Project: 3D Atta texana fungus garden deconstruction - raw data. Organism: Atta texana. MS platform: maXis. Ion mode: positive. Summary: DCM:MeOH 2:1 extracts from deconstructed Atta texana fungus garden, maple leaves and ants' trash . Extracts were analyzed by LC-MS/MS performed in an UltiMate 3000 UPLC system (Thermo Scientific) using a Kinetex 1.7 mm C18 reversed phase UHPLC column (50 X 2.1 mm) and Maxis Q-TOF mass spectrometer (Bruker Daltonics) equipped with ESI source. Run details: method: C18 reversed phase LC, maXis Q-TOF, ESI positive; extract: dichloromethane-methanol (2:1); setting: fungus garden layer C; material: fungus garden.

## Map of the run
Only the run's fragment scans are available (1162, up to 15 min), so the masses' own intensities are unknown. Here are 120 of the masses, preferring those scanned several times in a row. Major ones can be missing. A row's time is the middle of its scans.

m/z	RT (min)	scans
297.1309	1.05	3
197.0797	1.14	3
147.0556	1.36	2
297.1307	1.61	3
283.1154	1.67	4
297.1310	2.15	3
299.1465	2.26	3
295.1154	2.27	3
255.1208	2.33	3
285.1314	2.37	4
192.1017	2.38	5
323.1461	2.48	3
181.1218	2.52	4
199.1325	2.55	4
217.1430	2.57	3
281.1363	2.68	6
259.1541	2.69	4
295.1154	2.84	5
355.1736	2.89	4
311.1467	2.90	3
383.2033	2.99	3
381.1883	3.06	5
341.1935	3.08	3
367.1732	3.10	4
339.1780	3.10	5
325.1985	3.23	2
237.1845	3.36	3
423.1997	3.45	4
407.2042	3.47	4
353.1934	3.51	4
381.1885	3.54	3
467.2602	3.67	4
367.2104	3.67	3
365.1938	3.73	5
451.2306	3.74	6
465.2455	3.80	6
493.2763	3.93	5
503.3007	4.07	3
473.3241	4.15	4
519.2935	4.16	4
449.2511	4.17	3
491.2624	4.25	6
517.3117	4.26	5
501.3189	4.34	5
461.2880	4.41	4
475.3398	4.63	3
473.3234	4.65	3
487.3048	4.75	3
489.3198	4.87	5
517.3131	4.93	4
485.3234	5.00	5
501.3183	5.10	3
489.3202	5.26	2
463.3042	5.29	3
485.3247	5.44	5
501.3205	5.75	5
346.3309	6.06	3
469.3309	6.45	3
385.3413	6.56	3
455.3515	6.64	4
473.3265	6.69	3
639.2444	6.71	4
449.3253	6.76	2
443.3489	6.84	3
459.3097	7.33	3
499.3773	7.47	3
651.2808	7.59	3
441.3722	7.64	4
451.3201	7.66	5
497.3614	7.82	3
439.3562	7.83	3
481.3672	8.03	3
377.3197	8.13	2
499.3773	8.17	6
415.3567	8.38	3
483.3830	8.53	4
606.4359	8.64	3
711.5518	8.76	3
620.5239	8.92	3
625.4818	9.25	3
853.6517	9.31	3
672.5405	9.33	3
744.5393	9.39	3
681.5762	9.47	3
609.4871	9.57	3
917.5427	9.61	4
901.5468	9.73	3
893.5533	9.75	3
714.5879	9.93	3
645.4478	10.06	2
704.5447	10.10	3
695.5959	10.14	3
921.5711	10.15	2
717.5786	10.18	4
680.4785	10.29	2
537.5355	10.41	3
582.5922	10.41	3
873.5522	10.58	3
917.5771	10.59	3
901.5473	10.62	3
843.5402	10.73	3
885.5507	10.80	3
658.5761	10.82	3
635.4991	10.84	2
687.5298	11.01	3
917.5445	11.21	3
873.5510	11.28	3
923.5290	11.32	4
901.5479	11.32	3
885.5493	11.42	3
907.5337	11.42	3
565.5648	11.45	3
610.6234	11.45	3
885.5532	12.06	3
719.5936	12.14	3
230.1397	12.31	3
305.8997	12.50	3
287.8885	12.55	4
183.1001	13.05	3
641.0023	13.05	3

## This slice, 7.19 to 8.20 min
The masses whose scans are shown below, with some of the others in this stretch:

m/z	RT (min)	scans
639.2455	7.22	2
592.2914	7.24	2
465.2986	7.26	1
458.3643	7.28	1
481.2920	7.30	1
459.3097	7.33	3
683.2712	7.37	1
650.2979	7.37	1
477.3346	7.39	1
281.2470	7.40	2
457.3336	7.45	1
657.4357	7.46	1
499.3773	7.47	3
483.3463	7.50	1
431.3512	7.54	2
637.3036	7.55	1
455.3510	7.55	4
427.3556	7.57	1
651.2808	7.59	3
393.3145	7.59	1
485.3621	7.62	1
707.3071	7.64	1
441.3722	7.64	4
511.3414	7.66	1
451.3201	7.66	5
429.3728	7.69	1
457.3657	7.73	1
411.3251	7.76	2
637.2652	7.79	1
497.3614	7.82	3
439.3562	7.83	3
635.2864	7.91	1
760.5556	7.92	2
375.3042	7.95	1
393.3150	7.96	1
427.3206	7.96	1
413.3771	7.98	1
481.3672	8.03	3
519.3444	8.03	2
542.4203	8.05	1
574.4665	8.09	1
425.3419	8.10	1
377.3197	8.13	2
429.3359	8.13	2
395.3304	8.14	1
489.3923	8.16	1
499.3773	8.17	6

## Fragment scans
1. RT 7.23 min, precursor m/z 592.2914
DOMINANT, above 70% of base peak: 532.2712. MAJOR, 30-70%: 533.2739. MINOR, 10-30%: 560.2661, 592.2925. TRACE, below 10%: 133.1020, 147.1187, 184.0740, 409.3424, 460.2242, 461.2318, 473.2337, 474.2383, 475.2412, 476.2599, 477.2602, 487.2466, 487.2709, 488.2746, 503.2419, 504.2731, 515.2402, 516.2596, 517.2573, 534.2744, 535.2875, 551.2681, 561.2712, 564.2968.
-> C35H38N5O4+; most likely C35H37N5O4 as [M+H]+. No structure assigned. (p = 0.72). Likely class: Tetrapyrroles and derivatives.
Peak formulas, by exact mass: m/z 532.2712 C33H34N5O2+ (C2H4O2 lost); m/z 560.2661 C34H34N5O3+ (CH4O lost); m/z 592.2925 precursor

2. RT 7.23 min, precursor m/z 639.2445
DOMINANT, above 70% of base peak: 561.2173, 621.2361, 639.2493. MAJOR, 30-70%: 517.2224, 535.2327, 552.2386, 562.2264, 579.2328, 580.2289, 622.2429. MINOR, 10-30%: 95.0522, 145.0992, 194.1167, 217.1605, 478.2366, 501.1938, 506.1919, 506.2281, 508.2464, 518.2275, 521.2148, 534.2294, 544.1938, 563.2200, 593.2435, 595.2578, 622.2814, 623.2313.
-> C33H32FN8O5+ fits the precursor's mass; [M+H]+ of C33H31FN8O5. Structure not assigned.
Peak formulas, by exact mass: m/z 508.2464 C29H30N7O2+; m/z 521.2148 C29H27N7O3+•; m/z 534.2294 C32H29FN5O2+; m/z 544.1938 C30H24N8O3+•; m/z 561.2173 C31H26FN8O2+ (C2H6O3 lost); m/z 579.2328 C32H31N6O5+ (CHFN2 lost); m/z 580.2289 C31H30N7O5+ (C2H2FN lost); m/z 593.2435 C32H30FN8O3+ (CH2O2 lost); m/z 595.2578 C32H32FN8O3+ (CO2 lost); m/z 621.2361 C33H30FN8O4+ (H2O lost); m/z 622.2429 C33H31FN8O4+•; m/z 623.2313 C33H30FN7O5+•; m/z 639.2493 precursor

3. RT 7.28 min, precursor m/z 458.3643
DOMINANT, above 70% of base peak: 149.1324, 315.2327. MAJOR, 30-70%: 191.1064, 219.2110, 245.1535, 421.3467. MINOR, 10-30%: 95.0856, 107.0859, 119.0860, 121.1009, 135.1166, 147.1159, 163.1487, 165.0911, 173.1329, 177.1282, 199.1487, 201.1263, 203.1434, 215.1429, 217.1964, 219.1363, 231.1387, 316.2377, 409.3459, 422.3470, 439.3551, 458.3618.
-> Small ions: 173.1329 C13H17+, 163.1487 C12H19+, 149.1324 C11H17+, 147.1159 C11H15+, 135.1166 C10H15+, 119.0860 C9H11+, 107.0859 C8H11+, 95.0856 C7H11+. Tentative formulas, best first: C29H48NO3+ 0.38.

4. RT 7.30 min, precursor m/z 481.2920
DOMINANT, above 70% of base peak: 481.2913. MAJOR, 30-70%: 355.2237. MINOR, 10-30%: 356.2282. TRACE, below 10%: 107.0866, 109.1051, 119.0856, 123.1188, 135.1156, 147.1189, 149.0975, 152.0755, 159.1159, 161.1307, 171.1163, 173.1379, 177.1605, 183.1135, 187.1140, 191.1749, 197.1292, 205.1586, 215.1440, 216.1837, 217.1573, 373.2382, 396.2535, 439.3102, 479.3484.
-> C28H42NaO5+; most likely C28H42O5 as [M+Na]+. No structure assigned. A better scan would help confirm this. (p = 0.78).
Peak formulas, by exact mass: m/z 355.2237 C21H32NaO3+; m/z 373.2382 C23H33O4+; m/z 481.2913 precursor
Possible structures for C28H42O5 [M+Na]+ (probability): 0.30 Chaxine B, CC(C)C(C)C=CC(C)C1CCC2C(=CC(=O)OC3(C)CCC(O)CC3=O)C(=O)CCC21C; 0.03 CC(C)C(C)C=CC(C)C1CCC2C(=CC(=O)OC3CCC(C)(O)C(=O)C3)C(=O)CCC21C; 0.67 not listed

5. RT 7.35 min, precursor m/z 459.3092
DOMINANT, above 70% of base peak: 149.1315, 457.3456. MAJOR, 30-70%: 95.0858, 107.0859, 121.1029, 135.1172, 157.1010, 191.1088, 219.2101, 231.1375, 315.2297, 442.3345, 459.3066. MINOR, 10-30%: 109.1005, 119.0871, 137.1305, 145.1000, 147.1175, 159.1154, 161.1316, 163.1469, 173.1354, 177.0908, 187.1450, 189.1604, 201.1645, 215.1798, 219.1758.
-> Comes out with scan 4, and the two masses fit one molecule, C28H42O5, as [M+Na]+ there and [M+H]+ here. Going by this scan only: Small ions: 161.1316 C12H17+, 157.1010 C12H13+, 149.1315 C11H17+, 147.1175 C11H15+, 135.1172 C10H15+, 109.1005 C8H13+, 107.0859 C8H11+, 95.0858 C7H11+.

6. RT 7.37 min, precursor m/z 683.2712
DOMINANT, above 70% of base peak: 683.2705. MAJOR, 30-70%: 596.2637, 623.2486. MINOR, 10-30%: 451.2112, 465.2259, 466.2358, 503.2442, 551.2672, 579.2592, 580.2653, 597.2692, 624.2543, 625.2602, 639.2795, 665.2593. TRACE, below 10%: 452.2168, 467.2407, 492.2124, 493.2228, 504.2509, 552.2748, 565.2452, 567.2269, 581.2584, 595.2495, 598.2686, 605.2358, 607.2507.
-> Losses from the precursor: H2O to 665.2593, CO2 to 639.2795, C2H4O2 to 623.2486. Tentative formulas, best first: C37H39N4O9+ 0.09.

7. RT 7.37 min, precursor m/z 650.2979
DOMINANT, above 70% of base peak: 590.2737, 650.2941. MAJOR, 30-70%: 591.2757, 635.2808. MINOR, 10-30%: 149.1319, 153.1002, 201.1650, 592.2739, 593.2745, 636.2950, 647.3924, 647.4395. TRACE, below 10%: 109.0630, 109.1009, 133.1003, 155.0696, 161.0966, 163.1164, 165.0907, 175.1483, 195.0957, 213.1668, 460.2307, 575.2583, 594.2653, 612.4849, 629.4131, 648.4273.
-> Tentative composition C37H40N5O6+. A better scan would help confirm this.

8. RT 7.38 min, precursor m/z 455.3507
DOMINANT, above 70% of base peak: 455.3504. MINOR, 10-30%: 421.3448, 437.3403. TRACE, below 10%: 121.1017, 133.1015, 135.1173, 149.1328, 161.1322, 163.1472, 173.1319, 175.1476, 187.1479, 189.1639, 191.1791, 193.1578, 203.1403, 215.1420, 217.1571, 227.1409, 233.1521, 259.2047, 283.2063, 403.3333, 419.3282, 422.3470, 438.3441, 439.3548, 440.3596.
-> Composition C30H47O3+; not identified further. (p = 0.99).
Peak formulas, by exact mass: m/z 135.1173 C10H15+; m/z 149.1328 C11H17+; m/z 161.1322 C12H17+; m/z 163.1472 C12H19+; m/z 173.1319 C13H17+; m/z 175.1476 C13H19+; m/z 187.1479 C14H19+; m/z 189.1639 C14H21+; m/z 191.1791 C14H23+; m/z 193.1578 C13H21O+; m/z 215.1420 C15H19O+; m/z 259.2047 C18H27O+; m/z 283.2063 C20H27O+; m/z 419.3282 C30H43O+ (2 H2O lost); m/z 437.3403 C30H45O2+ (H2O lost); m/z 455.3504 precursor

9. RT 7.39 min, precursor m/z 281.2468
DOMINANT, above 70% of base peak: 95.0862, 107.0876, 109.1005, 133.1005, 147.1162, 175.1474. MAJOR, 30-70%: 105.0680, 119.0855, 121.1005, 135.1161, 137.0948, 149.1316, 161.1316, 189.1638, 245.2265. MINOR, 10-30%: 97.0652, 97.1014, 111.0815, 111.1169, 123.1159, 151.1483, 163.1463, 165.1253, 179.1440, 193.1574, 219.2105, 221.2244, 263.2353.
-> C18H33O2+; most likely C18H32O2 as [M+H]+. No structure assigned. (p = 0.80).
Peak formulas, by exact mass: m/z 95.0862 C7H11+; m/z 97.0652 C6H9O+; m/z 97.1014 C7H13+; m/z 109.1005 C8H13+; m/z 111.1169 C8H15+; m/z 119.0855 C9H11+; m/z 123.1159 C9H15+; m/z 135.1161 C10H15+; m/z 147.1162 C11H15+; m/z 149.1316 C11H17+; m/z 151.1483 C11H19+; m/z 219.2105 C16H27+ (C2H6O2 lost); m/z 245.2265 C18H29+ (2 H2O lost)

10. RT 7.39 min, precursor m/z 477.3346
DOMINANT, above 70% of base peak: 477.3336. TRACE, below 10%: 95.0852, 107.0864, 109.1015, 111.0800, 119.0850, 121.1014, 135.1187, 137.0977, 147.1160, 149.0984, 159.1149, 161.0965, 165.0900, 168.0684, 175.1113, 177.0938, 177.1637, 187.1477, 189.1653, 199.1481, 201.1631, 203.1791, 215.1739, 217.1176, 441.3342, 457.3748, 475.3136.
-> Tentative composition C30H46NaO3+. A better scan would help confirm this. (p = 0.81).
Peak formulas, by exact mass: m/z 95.0852 C7H11+; m/z 107.0864 C8H11+; m/z 109.1015 C8H13+; m/z 111.0800 C7H11O+; m/z 119.0850 C9H11+; m/z 147.1160 C11H15+; m/z 161.0965 C11H13O+; m/z 165.0900 C10H13O2+; m/z 175.1113 C12H15O+; m/z 177.1637 C13H21+; m/z 187.1477 C14H19+; m/z 199.1481 C15H19+; m/z 201.1631 C15H21+; m/z 203.1791 C15H23+; m/z 477.3336 precursor
Possible structures for C30H46O3 [M+Na]+ (probability): 0.24 Seocalcitol, C=C1C(=CC=C2CCCC3(C)C2CCC3C(C)C=CC=CC(O)(CC)CC)CC(O)CC1O; 0.04 3-Hydroxy-11-ursen-28,13-olide, CC1CCC23CCC4(C)C5(C)CCC6C(C)(C)C(O)CCC6(C)C5C=CC4(OC2=O)C3C1C; 0.03 Charantadiol A, C=C(C)C=CCC(C)C1CCC2(C)C3C=CC45OC(O)C3(CCC12C)C4CCC(O)C5(C)C; 0.69 not listed

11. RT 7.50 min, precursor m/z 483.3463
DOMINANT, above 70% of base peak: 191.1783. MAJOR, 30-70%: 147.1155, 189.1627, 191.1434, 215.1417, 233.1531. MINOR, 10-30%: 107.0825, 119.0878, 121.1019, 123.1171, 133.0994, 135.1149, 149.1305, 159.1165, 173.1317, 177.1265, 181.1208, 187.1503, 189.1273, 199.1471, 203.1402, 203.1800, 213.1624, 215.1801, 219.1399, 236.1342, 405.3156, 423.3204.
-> Composition C31H47O4+; not identified further. (p = 0.99).
Peak formulas, by exact mass: m/z 123.1171 C9H15+; m/z 159.1165 C12H15+; m/z 173.1317 C13H17+; m/z 177.1265 C12H17O+; m/z 189.1273 C13H17O+; m/z 189.1627 C14H21+; m/z 191.1434 C13H19O+; m/z 191.1783 C14H23+; m/z 199.1471 C15H19+; m/z 203.1800 C15H23+; m/z 215.1801 C16H23+; m/z 233.1531 C15H21O2+; m/z 405.3156 C29H41O+ (C2H6O3 lost)

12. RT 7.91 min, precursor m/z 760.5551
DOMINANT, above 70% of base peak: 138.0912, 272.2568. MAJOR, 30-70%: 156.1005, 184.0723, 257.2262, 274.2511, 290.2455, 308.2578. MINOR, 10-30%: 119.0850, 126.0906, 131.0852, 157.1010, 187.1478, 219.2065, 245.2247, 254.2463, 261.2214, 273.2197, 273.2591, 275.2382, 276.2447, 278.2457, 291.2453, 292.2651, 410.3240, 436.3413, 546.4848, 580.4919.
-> Losses from the precursor: C6H12O6 to 580.4919. Small ions: 138.0912 C8H12NO+, 131.0852 C10H11+, 119.0850 C9H11+.

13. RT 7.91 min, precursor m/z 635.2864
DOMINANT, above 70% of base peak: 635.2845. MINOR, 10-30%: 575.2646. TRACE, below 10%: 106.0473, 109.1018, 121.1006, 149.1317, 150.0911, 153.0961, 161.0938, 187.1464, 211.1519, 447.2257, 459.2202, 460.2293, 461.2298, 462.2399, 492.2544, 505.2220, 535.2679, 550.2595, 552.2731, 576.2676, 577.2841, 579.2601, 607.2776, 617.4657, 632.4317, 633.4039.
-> Tentative composition C37H39N4O6+. A better scan would help confirm this. (p = 0.69).
Peak formulas, by exact mass: m/z 109.1018 C8H13+; m/z 149.1317 C11H17+; m/z 150.0911 C9H12NO+; m/z 492.2544 C33H34NO3+; m/z 505.2220 C31H29N4O3+; m/z 535.2679 C33H35N4O3+; m/z 550.2595 C35H36NO5+ (C2H3N3O lost); m/z 552.2731 C35H38NO5+ (C2HN3O lost); m/z 575.2646 C35H35N4O4+ (C2H4O2 lost); m/z 579.2601 C34H35N4O5+ (C3H4O lost); m/z 635.2845 precursor

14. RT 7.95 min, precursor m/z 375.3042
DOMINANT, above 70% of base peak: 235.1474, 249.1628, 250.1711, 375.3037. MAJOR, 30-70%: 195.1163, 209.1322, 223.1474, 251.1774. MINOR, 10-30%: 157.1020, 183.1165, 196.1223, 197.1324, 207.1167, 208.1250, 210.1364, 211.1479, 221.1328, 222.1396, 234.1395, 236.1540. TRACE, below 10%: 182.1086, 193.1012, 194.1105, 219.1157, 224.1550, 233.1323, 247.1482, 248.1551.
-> Tentative composition C28H39+. A better scan would help confirm this. (p = 0.76).
Peak formulas, by exact mass: m/z 157.1020 C12H13+; m/z 183.1165 C14H15+; m/z 193.1012 C15H13+; m/z 195.1163 C15H15+; m/z 197.1324 C15H17+; m/z 207.1167 C16H15+; m/z 208.1250 C16H16+•; m/z 209.1322 C16H17+; m/z 211.1479 C16H19+; m/z 219.1157 C17H15+; m/z 221.1328 C17H17+; m/z 222.1396 C17H18+•; m/z 223.1474 C17H19+; m/z 233.1323 C18H17+; m/z 234.1395 C18H18+•; m/z 235.1474 C18H19+; m/z 247.1482 C19H19+; m/z 249.1628 C19H21+; m/z 250.1711 C19H22+•; m/z 375.3037 precursor

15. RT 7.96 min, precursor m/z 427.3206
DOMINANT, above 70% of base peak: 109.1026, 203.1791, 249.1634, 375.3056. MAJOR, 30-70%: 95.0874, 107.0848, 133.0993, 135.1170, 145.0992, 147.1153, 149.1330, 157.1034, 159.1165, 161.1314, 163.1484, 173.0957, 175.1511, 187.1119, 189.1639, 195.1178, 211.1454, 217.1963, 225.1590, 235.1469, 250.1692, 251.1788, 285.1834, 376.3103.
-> Composition C28H43O3+; not identified further. A better scan would help confirm this.

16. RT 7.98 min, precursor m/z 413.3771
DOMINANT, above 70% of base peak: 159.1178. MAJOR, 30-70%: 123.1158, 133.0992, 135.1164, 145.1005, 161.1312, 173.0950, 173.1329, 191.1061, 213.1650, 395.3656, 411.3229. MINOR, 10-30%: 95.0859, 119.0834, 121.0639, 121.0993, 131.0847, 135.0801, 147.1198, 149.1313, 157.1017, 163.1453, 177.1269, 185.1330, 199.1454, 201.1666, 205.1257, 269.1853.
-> Composition C29H49O+; not identified further.

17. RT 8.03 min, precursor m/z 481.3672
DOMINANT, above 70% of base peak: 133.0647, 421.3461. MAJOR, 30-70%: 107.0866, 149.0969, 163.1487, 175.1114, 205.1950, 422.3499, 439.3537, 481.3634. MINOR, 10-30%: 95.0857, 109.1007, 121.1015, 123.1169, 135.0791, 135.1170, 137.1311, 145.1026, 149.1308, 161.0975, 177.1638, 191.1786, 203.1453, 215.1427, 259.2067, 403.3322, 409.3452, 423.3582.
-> Losses from the precursor: C2H4O2 to 421.3461. Small ions: 163.1487 C12H19+, 135.1170 C10H15+, 123.1169 C9H15+, 109.1007 C8H13+, 95.0857 C7H11+.

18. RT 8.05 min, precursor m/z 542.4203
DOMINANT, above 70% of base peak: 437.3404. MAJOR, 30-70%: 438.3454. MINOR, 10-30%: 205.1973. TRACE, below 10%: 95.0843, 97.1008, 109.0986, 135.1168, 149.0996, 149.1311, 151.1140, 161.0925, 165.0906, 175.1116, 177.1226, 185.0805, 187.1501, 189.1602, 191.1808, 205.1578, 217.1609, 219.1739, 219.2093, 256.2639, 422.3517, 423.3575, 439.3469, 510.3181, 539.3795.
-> C34H56NO4+; most likely C34H52O4 as [M+NH4]+. No structure assigned. (p = 0.91).
Peak formulas, by exact mass: m/z 135.1168 C10H15+; m/z 185.0805 C9H13O4+; m/z 437.3404 C30H45O2+

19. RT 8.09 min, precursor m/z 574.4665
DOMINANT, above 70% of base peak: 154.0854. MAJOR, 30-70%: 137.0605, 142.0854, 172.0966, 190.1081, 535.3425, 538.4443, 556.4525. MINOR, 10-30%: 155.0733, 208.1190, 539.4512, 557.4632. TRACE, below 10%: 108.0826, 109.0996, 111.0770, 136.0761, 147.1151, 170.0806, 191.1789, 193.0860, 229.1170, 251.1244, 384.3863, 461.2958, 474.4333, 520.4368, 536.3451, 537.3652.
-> Tentative composition C32H64NO7+. (p = 0.80).
Peak formulas, by exact mass: m/z 136.0761 C8H10NO+; m/z 137.0605 C8H9O2+; m/z 142.0854 C7H12NO2+; m/z 154.0854 C8H12NO2+; m/z 155.0733 C11H9N+•; m/z 170.0806 C8H12NO3+; m/z 172.0966 C8H14NO3+; m/z 190.1081 C8H16NO4+; m/z 191.1789 C14H23+; m/z 193.0860 C11H13O3+; m/z 520.4368 C32H58NO4+ (3 H2O lost); m/z 538.4443 C32H60NO5+ (2 H2O lost)

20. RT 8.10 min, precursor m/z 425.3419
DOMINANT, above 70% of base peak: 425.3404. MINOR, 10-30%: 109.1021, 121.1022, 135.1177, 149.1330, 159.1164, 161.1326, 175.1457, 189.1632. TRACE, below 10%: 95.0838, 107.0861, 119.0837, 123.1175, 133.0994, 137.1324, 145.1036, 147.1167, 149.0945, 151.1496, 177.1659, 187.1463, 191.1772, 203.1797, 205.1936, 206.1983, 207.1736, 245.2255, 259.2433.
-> Tentative composition C29H45O2+.

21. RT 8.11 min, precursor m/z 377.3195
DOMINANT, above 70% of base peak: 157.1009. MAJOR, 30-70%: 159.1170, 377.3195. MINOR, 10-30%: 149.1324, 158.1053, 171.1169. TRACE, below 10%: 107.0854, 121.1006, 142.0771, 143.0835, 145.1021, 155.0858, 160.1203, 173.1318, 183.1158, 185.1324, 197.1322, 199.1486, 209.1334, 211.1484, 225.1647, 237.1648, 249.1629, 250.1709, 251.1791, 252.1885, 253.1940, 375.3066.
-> Tentative composition C28H41+. (p = 0.75).
Peak formulas, by exact mass: m/z 107.0854 C8H11+; m/z 149.1324 C11H17+; m/z 155.0858 C12H11+; m/z 157.1009 C12H13+; m/z 159.1170 C12H15+; m/z 171.1169 C13H15+; m/z 183.1158 C14H15+; m/z 185.1324 C14H17+; m/z 197.1322 C15H17+; m/z 209.1334 C16H17+; m/z 211.1484 C16H19+; m/z 237.1648 C18H21+; m/z 251.1791 C19H23+; m/z 253.1940 C19H25+; m/z 377.3195 precursor

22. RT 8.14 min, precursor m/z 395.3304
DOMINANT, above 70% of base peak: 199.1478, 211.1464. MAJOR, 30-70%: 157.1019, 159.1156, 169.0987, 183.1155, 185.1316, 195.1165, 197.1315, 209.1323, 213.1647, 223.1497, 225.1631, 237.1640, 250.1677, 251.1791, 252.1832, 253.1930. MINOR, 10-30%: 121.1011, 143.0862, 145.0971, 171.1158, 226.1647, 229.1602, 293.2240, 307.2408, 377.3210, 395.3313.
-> Composition C28H43O+; not identified further. Another ion of the same compound would help confirm this. (p = 0.90).
Peak formulas, by exact mass: m/z 143.0862 C11H11+; m/z 157.1019 C12H13+; m/z 171.1158 C13H15+; m/z 185.1316 C14H17+; m/z 195.1165 C15H15+; m/z 197.1315 C15H17+; m/z 199.1478 C15H19+; m/z 209.1323 C16H17+; m/z 213.1647 C16H21+; m/z 225.1631 C17H21+; m/z 237.1640 C18H21+; m/z 251.1791 C19H23+; m/z 307.2408 C23H31+ (C5H12O lost); m/z 377.3210 C28H41+ (H2O lost); m/z 395.3313 precursor

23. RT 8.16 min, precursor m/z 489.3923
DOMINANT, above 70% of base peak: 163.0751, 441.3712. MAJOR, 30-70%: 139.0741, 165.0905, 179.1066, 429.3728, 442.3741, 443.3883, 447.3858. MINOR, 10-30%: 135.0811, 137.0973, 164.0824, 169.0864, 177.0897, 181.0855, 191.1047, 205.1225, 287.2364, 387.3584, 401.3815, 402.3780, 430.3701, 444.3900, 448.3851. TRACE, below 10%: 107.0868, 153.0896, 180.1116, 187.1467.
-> Composition C31H53O4+; not identified further. (p = 0.99). Likely class: Prenol lipids.
Peak formulas, by exact mass: m/z 135.0811 C9H11O+; m/z 163.0751 C10H11O2+; m/z 164.0824 C10H12O2+•; m/z 165.0905 C10H13O2+; m/z 169.0864 C9H13O3+; m/z 179.1066 C11H15O2+; m/z 181.0855 C10H13O3+; m/z 205.1225 C13H17O2+; m/z 287.2364 C20H31O+; m/z 429.3728 C29H49O2+ (C2H4O2 lost); m/z 441.3712 C30H49O2+ (CH4O2 lost); m/z 443.3883 C30H51O2+ (CH2O2 lost)

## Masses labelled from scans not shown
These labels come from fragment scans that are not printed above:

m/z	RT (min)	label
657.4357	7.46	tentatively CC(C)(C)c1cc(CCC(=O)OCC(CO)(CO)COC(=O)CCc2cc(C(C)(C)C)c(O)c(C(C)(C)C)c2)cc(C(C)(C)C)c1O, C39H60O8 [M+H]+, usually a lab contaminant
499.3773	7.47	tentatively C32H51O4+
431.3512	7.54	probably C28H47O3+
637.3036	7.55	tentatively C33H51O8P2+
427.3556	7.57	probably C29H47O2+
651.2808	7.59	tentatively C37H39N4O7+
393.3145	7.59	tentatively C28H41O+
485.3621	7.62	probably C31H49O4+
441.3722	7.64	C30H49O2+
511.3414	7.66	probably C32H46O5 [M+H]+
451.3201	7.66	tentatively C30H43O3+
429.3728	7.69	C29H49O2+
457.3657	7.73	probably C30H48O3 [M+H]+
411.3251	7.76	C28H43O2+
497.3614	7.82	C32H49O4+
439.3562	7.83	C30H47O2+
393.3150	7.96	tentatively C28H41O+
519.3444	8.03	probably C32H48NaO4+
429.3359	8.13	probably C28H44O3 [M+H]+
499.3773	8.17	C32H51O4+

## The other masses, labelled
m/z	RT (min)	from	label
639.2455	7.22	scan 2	probably C33H31FN8O5 [M+H]+
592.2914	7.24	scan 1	probably C35H37N5O4 [M+H]+
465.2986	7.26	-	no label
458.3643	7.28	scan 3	no label
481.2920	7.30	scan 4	probably C28H42O5 [M+Na]+
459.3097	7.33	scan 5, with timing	probably [M+H]+ of the molecule that gives 481.2920 (C28H42O5)
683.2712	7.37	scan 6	no label
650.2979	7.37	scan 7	tentatively C37H40N5O6+
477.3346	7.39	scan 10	tentatively C30H46NaO3+
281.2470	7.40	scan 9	probably C18H32O2 [M+H]+
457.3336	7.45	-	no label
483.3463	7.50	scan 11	C31H47O4+
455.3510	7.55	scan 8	C30H47O3+
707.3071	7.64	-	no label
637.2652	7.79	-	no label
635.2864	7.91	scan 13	tentatively C37H39N4O6+
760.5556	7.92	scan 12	no label
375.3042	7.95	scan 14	tentatively C28H39+
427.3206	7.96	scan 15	probably C28H43O3+
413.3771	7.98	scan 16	probably C29H49O+
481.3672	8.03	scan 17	no label
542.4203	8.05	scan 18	probably C34H52O4 [M+NH4]+
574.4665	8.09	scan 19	tentatively C32H64NO7+
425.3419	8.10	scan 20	tentatively C29H45O2+
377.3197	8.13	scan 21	tentatively C28H41+
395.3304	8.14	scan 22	probably C28H43O+
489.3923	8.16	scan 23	C31H53O4+

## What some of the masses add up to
- At 7.30 min, 2 masses probably come from one molecule, C28H42O5: 481.2920 [M+Na]+ and 459.3097 [M+H]+.